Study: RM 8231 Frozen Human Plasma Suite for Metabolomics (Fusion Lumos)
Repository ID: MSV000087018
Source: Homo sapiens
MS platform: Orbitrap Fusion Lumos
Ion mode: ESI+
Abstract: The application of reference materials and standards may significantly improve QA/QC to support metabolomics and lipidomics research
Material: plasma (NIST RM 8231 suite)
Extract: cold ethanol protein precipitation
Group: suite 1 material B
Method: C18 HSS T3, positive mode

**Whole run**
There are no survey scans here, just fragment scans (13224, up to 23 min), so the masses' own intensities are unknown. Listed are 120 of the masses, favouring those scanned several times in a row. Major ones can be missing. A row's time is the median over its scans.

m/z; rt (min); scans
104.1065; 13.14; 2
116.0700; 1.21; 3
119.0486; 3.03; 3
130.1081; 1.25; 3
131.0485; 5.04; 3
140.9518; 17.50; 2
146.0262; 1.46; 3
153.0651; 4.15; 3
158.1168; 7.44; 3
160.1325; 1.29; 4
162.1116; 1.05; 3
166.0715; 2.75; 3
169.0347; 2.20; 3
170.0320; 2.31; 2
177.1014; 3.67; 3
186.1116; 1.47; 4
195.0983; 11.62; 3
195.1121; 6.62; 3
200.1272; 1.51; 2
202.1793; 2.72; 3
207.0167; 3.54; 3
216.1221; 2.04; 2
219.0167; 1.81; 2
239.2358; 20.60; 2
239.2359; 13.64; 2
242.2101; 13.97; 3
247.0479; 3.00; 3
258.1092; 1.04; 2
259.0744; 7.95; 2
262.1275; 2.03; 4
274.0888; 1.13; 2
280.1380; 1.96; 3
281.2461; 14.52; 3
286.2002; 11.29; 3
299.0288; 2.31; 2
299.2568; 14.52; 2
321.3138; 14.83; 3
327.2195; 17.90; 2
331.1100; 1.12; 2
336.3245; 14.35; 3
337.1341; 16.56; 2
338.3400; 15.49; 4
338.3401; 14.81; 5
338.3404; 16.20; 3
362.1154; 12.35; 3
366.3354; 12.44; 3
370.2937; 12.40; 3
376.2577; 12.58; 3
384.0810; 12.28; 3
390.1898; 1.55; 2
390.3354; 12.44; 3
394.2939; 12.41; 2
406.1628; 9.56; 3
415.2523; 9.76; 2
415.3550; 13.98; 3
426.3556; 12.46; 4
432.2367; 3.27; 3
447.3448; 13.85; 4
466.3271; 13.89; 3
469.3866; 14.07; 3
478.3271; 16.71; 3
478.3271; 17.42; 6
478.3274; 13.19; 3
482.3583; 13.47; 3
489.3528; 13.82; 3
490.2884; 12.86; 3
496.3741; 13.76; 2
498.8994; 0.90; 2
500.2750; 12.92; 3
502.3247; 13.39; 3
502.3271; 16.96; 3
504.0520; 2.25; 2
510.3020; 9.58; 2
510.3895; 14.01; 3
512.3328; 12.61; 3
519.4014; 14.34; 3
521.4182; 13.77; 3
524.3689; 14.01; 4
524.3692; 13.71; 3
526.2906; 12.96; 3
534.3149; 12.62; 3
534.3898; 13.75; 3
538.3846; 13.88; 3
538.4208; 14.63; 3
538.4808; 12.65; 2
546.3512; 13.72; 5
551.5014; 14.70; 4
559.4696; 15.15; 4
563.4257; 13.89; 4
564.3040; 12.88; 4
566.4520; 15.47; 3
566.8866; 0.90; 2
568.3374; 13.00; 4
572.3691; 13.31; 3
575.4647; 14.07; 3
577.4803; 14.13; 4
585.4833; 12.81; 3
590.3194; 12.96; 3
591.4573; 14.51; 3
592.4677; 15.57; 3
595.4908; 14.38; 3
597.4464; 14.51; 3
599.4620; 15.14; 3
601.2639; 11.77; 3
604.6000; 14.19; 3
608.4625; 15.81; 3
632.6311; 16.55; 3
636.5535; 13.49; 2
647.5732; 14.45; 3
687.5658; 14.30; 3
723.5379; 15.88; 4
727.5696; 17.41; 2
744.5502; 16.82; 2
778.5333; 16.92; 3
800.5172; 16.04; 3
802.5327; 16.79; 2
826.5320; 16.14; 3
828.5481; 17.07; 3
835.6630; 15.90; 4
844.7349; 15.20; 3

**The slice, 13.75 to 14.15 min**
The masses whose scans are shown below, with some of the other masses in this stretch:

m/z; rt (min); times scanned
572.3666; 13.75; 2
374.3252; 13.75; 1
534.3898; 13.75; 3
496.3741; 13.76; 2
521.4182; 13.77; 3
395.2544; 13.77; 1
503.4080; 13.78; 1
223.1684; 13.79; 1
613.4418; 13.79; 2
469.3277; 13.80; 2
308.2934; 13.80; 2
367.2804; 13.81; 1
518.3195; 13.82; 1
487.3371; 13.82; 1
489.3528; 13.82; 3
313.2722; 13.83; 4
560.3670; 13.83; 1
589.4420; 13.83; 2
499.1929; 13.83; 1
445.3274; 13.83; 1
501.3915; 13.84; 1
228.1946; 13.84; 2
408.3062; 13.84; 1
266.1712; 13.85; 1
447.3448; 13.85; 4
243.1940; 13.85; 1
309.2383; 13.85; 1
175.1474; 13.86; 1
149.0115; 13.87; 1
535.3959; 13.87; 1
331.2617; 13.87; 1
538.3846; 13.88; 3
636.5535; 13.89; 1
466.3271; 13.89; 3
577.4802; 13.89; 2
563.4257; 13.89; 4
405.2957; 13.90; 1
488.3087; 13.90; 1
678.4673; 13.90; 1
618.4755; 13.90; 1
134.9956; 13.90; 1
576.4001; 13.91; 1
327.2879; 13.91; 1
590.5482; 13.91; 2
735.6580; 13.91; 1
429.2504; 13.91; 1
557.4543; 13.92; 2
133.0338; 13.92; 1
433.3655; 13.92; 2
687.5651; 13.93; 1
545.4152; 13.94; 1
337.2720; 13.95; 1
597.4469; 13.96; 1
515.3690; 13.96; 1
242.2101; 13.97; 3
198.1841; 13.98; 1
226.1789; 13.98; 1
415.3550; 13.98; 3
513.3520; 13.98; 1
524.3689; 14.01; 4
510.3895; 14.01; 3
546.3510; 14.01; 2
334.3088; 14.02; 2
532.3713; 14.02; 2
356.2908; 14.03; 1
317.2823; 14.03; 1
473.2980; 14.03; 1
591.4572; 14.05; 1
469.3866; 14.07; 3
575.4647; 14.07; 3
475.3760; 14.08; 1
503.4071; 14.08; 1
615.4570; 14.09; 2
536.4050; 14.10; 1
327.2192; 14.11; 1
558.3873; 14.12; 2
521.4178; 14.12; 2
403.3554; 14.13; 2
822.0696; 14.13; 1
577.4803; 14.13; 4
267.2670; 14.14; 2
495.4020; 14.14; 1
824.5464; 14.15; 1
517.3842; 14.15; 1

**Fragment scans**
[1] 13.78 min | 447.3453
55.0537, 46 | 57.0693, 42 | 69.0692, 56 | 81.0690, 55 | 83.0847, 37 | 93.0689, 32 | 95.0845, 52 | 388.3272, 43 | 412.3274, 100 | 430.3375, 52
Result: Tentative composition C28H47O4+.
Peak formulas, by exact mass: m/z 95.0845 C7H11+; m/z 93.0689 C7H9+; m/z 83.0847 C6H11+; m/z 81.0690 C6H9+; m/z 69.0692 C5H9+; m/z 57.0693 C4H9+; m/z 55.0537 C4H7+

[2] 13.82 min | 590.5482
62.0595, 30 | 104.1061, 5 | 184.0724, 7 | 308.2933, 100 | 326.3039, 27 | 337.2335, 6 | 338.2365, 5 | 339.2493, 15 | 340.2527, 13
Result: Likely formula C38H71NO3 ([M+H]+, ion C38H72NO3+).
Peak formulas, by exact mass: m/z 326.3039 C20H40NO2+; m/z 308.2933 C20H38NO+; m/z 104.1061 C5H14NO+; m/z 62.0595 C2H8NO+

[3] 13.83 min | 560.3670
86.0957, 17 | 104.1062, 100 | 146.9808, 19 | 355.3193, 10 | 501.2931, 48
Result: Tentatively the lipid LPC 19:0 (C27H56NO7P, [M+Na]+).
Peak formulas, by exact mass: m/z 146.9808 C2H5NaO4P+; m/z 104.1062 C5H14NO+; m/z 86.0957 C5H12N+

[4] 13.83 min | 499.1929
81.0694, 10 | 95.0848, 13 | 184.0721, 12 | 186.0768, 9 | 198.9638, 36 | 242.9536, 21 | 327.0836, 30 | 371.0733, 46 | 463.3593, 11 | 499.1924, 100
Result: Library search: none. No confident formula. By mass alone: 95.0848 C7H11+, 81.0694 C6H9+.

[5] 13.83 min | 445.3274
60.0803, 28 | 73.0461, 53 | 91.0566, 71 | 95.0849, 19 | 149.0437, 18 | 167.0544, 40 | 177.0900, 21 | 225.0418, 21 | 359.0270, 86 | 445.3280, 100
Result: Reads as siloxane background ion.

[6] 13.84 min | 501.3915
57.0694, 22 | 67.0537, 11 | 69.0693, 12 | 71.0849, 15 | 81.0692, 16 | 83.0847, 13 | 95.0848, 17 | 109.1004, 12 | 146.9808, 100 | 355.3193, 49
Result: Tentative composition C32H53O4+. A better scan would help confirm this.

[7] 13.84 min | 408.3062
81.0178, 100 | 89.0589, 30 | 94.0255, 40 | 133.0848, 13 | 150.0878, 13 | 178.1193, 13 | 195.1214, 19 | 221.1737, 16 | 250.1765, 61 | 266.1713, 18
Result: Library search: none. No confident formula. By mass alone: 133.0848 C6H13O3+, 89.0589 C4H9O2+. Possible markers: 89.0589 (polyethylene glycol unit).

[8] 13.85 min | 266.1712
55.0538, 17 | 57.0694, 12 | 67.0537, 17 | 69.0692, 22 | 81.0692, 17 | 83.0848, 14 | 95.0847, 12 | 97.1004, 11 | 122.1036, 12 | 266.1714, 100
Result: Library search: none. No confident formula. By mass alone: 97.1004 C7H13+, 95.0847 C7H11+, 83.0848 C6H11+, 81.0692 C6H9+, 69.0692 C5H9+, 67.0537 C5H7+, 57.0694 C4H9+, 55.0538 C4H7+.

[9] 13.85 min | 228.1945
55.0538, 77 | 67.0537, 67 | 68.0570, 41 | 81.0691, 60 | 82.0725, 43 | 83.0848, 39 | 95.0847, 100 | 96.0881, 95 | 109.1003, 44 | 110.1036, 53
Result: Tentative composition C13H26NO2+.
Peak formulas, by exact mass: m/z 109.1003 C8H13+ (loss of C5H13NO2); m/z 95.0847 C7H11+ (loss of C6H15NO2); m/z 83.0848 C6H11+ (loss of C7H15NO2); m/z 81.0691 C6H9+ (loss of C7H17NO2); m/z 67.0537 C5H7+ (loss of C8H19NO2); m/z 55.0538 C4H7+ (loss of C9H19NO2)

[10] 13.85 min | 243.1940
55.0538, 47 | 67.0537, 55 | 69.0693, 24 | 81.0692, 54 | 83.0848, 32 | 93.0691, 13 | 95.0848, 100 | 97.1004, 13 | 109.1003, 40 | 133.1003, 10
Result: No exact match. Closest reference: FA 18:1;O2 ([M+H-H2O]+ 297.2424), shifted by -54.0470 (-C4H6). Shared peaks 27, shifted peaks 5. Ion formula C14H27O3+. The formula is firmer than the structure.
Peak formulas, by exact mass: m/z 133.1003 C10H13+; m/z 109.1003 C8H13+ (loss of C6H14O3); m/z 97.1004 C7H13+ (loss of C7H14O3); m/z 95.0848 C7H11+ (loss of C7H16O3); m/z 93.0691 C7H9+; m/z 83.0848 C6H11+ (loss of C8H16O3); m/z 81.0692 C6H9+ (loss of C8H18O3); m/z 69.0693 C5H9+ (loss of C9H18O3); m/z 67.0537 C5H7+ (loss of C9H20O3); m/z 55.0538 C4H7+ (loss of C10H20O3)

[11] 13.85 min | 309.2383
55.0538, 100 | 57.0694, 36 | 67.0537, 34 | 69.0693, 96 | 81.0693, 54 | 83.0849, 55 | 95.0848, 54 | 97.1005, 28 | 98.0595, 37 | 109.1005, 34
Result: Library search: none. No confident formula. By mass alone: 109.1005 C8H13+, 98.0595 C5H8NO+, 97.1005 C7H13+, 95.0848 C7H11+, 83.0849 C6H11+, 81.0693 C6H9+, 69.0693 C5H9+, 67.0537 C5H7+, 57.0694 C4H9+, 55.0538 C4H7+.

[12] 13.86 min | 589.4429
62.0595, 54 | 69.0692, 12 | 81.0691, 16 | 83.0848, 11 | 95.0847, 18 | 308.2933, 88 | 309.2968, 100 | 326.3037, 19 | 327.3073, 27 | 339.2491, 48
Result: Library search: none. No confident formula. By mass alone: 95.0847 C7H11+, 83.0848 C6H11+, 81.0691 C6H9+, 69.0692 C5H9+, 62.0595 C2H8NO+.

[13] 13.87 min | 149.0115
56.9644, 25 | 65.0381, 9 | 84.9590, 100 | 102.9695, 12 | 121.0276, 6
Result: Probably not a sample metabolite as such: calcium adduct ion, CaC3H9O4+. A better scan would help confirm this.

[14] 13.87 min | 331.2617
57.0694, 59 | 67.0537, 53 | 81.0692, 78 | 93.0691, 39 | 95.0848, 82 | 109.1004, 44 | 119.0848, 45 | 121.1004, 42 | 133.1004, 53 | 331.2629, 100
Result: Tentative: FA 22:5 (C22H34O2, [M+H]+).
Peak formulas, by exact mass: m/z 331.2629 C22H35O2+ (precursor); m/z 133.1004 C10H13+ (loss of C12H22O2); m/z 121.1004 C9H13+; m/z 119.0848 C9H11+; m/z 109.1004 C8H13+; m/z 95.0848 C7H11+; m/z 93.0691 C7H9+; m/z 81.0692 C6H9+

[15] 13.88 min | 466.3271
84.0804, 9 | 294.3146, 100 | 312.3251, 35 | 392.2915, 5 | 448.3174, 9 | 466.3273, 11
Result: Ion formula C23H49NO6P+; adduct and structure open.

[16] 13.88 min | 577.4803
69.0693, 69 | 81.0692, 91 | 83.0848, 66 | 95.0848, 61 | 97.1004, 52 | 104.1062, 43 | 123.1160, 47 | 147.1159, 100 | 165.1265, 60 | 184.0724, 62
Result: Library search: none. Tentative formulas, best first: C37H61N4O+, score 0.32. By mass alone: 165.1265 C11H17O+, 147.1159 C11H15+, 123.1160 C9H15+, 104.1062 C5H14NO+, 97.1004 C7H13+, 95.0848 C7H11+, 83.0848 C6H11+, 81.0692 C6H9+, 69.0693 C5H9+. Possible markers: 104.1062 (choline).

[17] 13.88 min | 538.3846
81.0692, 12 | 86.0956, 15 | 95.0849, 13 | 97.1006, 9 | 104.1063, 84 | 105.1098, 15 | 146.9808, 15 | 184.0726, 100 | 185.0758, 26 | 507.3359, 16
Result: Elutes with scan 3, and together they fit one molecule, C27H56NO7P, as [M+Na]+ there and [M+H]+ here. Tentatively the lipid LPC 19:0 (C27H56NO7P, [M+H]+).
Peak formulas, by exact mass: m/z 184.0726 C5H15NO4P+; m/z 104.1063 C5H14NO+; m/z 97.1006 C7H13+; m/z 95.0849 C7H11+; m/z 86.0956 C5H12N+; m/z 81.0692 C6H9+

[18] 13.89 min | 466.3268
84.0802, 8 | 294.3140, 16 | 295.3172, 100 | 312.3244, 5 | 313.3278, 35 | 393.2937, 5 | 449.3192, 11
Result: Tentative composition C23H49NO6P+. Some main peaks are unassigned, so the spectrum may be mixed.

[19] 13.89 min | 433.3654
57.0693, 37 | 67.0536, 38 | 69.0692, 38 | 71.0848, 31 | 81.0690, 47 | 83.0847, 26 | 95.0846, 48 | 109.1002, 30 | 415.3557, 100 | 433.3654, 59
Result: Ion formula C28H49O3+; adduct and structure open.
Peak formulas, by exact mass: m/z 433.3654 C28H49O3+ (precursor); m/z 109.1002 C8H13+; m/z 95.0846 C7H11+; m/z 83.0847 C6H11+; m/z 81.0690 C6H9+; m/z 71.0848 C5H11+; m/z 69.0692 C5H9+; m/z 67.0536 C5H7+; m/z 57.0693 C4H9+

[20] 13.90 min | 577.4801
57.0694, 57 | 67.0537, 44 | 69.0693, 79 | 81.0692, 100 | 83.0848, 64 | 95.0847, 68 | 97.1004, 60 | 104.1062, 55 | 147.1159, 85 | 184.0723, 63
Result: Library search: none. No confident formula. By mass alone: 147.1159 C11H15+, 104.1062 C5H14NO+, 97.1004 C7H13+, 95.0847 C7H11+, 83.0848 C6H11+, 81.0692 C6H9+, 69.0693 C5H9+, 67.0537 C5H7+, 57.0694 C4H9+. Possible markers: 104.1062 (choline).

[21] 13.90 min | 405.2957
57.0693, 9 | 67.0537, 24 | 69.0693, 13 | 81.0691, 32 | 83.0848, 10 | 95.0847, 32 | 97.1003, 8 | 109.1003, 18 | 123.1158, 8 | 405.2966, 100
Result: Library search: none. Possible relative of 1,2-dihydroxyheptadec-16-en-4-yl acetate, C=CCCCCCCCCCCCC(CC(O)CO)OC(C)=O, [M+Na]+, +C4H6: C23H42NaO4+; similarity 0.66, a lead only. Tentative formulas, best first: C23H42NaO4+, score 0.14. By mass alone: 123.1158 C9H15+, 109.1003 C8H13+, 97.1003 C7H13+, 95.0847 C7H11+, 83.0848 C6H11+, 81.0691 C6H9+, 69.0693 C5H9+, 67.0537 C5H7+, 57.0693 C4H9+.

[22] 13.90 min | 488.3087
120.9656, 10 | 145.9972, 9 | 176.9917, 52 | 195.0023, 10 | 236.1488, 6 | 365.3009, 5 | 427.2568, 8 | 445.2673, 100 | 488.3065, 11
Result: Ion formula C23H48NNaO6P+; adduct and structure open.

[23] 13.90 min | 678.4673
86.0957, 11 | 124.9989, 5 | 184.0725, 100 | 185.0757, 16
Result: Ion formula C35H69NO9P+; adduct and structure open. Class: Glycerophospholipids.
Peak formulas, by exact mass: m/z 184.0725 C5H15NO4P+; m/z 124.9989 C2H6O4P+; m/z 86.0957 C5H12N+

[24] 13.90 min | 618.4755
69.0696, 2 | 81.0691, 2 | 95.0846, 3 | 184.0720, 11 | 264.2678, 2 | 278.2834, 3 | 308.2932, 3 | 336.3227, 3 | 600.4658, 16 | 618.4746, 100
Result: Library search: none. No confident formula. By mass alone: 95.0846 C7H11+, 81.0691 C6H9+, 69.0696 C5H9+.

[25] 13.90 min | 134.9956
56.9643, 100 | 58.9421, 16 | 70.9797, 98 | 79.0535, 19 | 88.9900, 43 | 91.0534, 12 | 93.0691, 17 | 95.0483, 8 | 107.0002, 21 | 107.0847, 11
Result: Probably not a sample metabolite as such: calcium adduct ion, CaC2H7O4+.

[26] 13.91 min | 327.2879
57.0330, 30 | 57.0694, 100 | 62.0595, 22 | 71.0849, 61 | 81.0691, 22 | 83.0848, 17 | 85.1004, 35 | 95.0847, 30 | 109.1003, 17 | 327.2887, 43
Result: Tentatively the lipid MG 17:0 (C20H40O4, [M+H-H2O]+).
Peak formulas, by exact mass: m/z 327.2887 C20H39O3+ (precursor); m/z 109.1003 C8H13+; m/z 95.0847 C7H11+; m/z 85.1004 C6H13+; m/z 83.0848 C6H11+; m/z 81.0691 C6H9+; m/z 71.0849 C5H11+; m/z 57.0694 C4H9+; m/z 57.0330 C3H5O+

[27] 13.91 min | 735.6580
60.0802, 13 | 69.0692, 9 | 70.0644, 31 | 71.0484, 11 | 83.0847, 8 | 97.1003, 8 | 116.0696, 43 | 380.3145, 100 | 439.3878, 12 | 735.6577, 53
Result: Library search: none. Tentative formulas, best first: C45H87N2O5+, score 0.81. Under C45H87N2O5+: fragments: 116.0696 C5H10NO2+, 97.1003 C7H13+, 83.0847 C6H11+, 71.0484 C4H7O+, 70.0644 C4H8N+, 69.0692 C5H9+, 60.0802 C3H10N+.

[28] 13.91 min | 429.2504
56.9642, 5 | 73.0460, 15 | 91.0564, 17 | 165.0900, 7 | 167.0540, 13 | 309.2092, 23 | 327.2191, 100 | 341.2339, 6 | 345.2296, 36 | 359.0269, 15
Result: Reads as metal adduct ion. A better scan would help confirm this.

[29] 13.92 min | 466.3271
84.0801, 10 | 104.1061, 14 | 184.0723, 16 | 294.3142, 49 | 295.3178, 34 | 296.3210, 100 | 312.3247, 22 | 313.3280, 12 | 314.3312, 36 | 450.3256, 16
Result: Tentative composition C23H49NO6P+.

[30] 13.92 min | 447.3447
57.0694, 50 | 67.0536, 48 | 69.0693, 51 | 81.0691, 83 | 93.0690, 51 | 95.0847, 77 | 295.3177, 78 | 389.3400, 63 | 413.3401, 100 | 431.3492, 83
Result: Tentative composition C28H47O4+. A better scan would help confirm this.
Peak formulas, by exact mass: m/z 95.0847 C7H11+; m/z 93.0690 C7H9+; m/z 81.0691 C6H9+; m/z 69.0693 C5H9+; m/z 67.0536 C5H7+; m/z 57.0694 C4H9+

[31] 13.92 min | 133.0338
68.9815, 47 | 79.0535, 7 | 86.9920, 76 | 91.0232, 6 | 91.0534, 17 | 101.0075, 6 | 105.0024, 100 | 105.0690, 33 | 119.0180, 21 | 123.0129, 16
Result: Probably not a sample metabolite as such: magnesium adduct ion, MgC3H9O4+.

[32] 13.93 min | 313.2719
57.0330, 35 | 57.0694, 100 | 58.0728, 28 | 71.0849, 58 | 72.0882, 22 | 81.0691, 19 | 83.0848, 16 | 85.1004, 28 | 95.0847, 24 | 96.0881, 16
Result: Tentatively the lipid MG 16:0 (C19H38O4, [M+H-H2O]+).
Peak formulas, by exact mass: m/z 95.0847 C7H11+; m/z 85.1004 C6H13+; m/z 83.0848 C6H11+; m/z 81.0691 C6H9+; m/z 71.0849 C5H11+; m/z 57.0694 C4H9+; m/z 57.0330 C3H5O+

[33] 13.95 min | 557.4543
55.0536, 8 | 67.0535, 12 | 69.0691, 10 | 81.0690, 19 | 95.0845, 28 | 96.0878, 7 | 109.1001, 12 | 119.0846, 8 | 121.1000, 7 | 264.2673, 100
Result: Tentative composition C36H61O4+. This ion alone may not settle the call. Some main peaks are unassigned, so the spectrum may be mixed.

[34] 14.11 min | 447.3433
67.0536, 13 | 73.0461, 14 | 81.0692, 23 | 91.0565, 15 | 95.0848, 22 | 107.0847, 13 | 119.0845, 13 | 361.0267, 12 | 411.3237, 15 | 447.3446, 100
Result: Ion formula C28H47O4+; adduct and structure open.
Peak formulas, by exact mass: m/z 447.3446 C28H47O4+ (precursor); m/z 411.3237 C28H43O2+ (loss of 2 H2O); m/z 119.0845 C9H11+; m/z 107.0847 C8H11+; m/z 95.0848 C7H11+; m/z 81.0692 C6H9+; m/z 67.0536 C5H7+

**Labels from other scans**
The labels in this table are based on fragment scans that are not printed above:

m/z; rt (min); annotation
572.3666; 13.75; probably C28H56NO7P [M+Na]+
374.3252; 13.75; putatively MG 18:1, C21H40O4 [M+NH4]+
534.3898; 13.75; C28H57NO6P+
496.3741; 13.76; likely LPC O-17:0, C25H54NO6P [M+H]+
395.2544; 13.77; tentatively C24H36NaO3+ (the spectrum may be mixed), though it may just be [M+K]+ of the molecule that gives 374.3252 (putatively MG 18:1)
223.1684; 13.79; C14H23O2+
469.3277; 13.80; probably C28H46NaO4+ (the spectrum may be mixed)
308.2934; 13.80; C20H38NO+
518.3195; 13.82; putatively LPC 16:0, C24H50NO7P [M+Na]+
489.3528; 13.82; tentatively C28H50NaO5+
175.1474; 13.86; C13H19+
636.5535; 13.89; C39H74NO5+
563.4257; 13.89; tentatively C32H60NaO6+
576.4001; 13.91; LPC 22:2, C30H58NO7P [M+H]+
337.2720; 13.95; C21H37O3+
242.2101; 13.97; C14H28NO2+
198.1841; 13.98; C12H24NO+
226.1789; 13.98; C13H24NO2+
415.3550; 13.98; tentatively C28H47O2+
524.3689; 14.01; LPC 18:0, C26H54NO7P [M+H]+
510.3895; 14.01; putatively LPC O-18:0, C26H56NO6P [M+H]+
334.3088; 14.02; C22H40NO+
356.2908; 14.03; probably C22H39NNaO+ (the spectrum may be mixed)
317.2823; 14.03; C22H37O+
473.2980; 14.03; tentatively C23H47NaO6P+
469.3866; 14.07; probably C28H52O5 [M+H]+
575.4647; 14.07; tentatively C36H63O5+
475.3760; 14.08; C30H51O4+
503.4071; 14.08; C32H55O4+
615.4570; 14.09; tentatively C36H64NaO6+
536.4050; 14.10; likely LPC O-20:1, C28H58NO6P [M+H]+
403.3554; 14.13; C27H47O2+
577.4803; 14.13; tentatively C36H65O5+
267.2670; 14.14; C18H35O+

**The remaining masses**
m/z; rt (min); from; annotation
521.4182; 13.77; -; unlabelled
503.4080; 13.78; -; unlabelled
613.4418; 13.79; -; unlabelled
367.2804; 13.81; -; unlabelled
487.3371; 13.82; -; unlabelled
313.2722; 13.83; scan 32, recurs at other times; tentatively MG 16:0, C19H38O4 [M+H-H2O]+ (perhaps background, or a peak's tail)
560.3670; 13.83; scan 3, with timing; probably [M+Na]+ of the molecule that gives 538.3846 (tentatively LPC 19:0)
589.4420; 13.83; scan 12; unlabelled
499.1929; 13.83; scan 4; unlabelled
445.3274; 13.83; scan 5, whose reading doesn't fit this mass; unlabelled
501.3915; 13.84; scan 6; tentatively C32H53O4+
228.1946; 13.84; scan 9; tentatively C13H26NO2+
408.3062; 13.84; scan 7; unlabelled
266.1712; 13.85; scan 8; unlabelled
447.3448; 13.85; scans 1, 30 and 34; tentatively C28H47O4+
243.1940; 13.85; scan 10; C14H27O3+
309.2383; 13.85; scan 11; unlabelled
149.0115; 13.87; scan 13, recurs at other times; probably a calcium adduct ion (perhaps background, or a peak's tail)
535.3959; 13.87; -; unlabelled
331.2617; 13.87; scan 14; tentatively FA 22:5 or an isomer, C22H34O2 [M+H]+
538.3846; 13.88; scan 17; tentatively LPC 19:0, C27H56NO7P [M+H]+
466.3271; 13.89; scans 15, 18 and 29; probably C23H49NO6P+
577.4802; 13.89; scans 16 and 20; unlabelled
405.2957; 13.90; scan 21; unlabelled
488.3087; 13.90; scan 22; probably C23H48NNaO6P+
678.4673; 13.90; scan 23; C35H69NO9P+
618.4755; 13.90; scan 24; unlabelled
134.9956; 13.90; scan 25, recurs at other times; probably a calcium adduct ion (perhaps background, or a peak's tail)
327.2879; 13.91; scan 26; tentatively MG 17:0, C20H40O4 [M+H-H2O]+
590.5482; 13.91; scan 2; probably C38H71NO3 [M+H]+
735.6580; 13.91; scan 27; unlabelled
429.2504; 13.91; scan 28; probably a metal adduct ion
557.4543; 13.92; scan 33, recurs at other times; tentatively C36H61O4+ (the spectrum may be mixed) (perhaps background, or a peak's tail)
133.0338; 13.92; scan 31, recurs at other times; probably a magnesium adduct ion (perhaps background, or a peak's tail)
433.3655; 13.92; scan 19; C28H49O3+
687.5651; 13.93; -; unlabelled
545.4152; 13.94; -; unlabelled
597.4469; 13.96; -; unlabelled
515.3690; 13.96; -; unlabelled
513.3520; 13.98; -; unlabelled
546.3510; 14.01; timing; probably [M+Na]+ of the molecule that gives 524.3689 (LPC 18:0)
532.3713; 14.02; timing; probably [M+Na]+ of the molecule that gives 510.3895 (putatively LPC O-18:0)
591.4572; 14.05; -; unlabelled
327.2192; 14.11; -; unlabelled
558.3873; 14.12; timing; probably [M+Na]+ of the molecule that gives 536.4050 (likely LPC O-20:1)
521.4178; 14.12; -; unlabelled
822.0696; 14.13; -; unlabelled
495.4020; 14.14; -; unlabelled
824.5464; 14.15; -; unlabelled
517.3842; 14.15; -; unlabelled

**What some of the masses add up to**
- At 13.88 min, 2 masses probably come from one molecule, tentatively LPC 19:0 (C27H56NO7P): 538.3846 [M+H]+ and 560.3670 [M+Na]+.
- At 14.01 min, 2 masses probably come from one molecule, LPC 18:0 (C26H54NO7P): 524.3689 [M+H]+ and 546.3510 [M+Na]+.
- At 14.01 min, 2 masses probably come from one molecule, putatively LPC O-18:0 (C26H56NO6P): 510.3895 [M+H]+ and 532.3713 [M+Na]+.
- At 14.10 min, 2 masses probably come from one molecule, likely LPC O-20:1 (C28H58NO6P): 536.4050 [M+H]+ and 558.3873 [M+Na]+.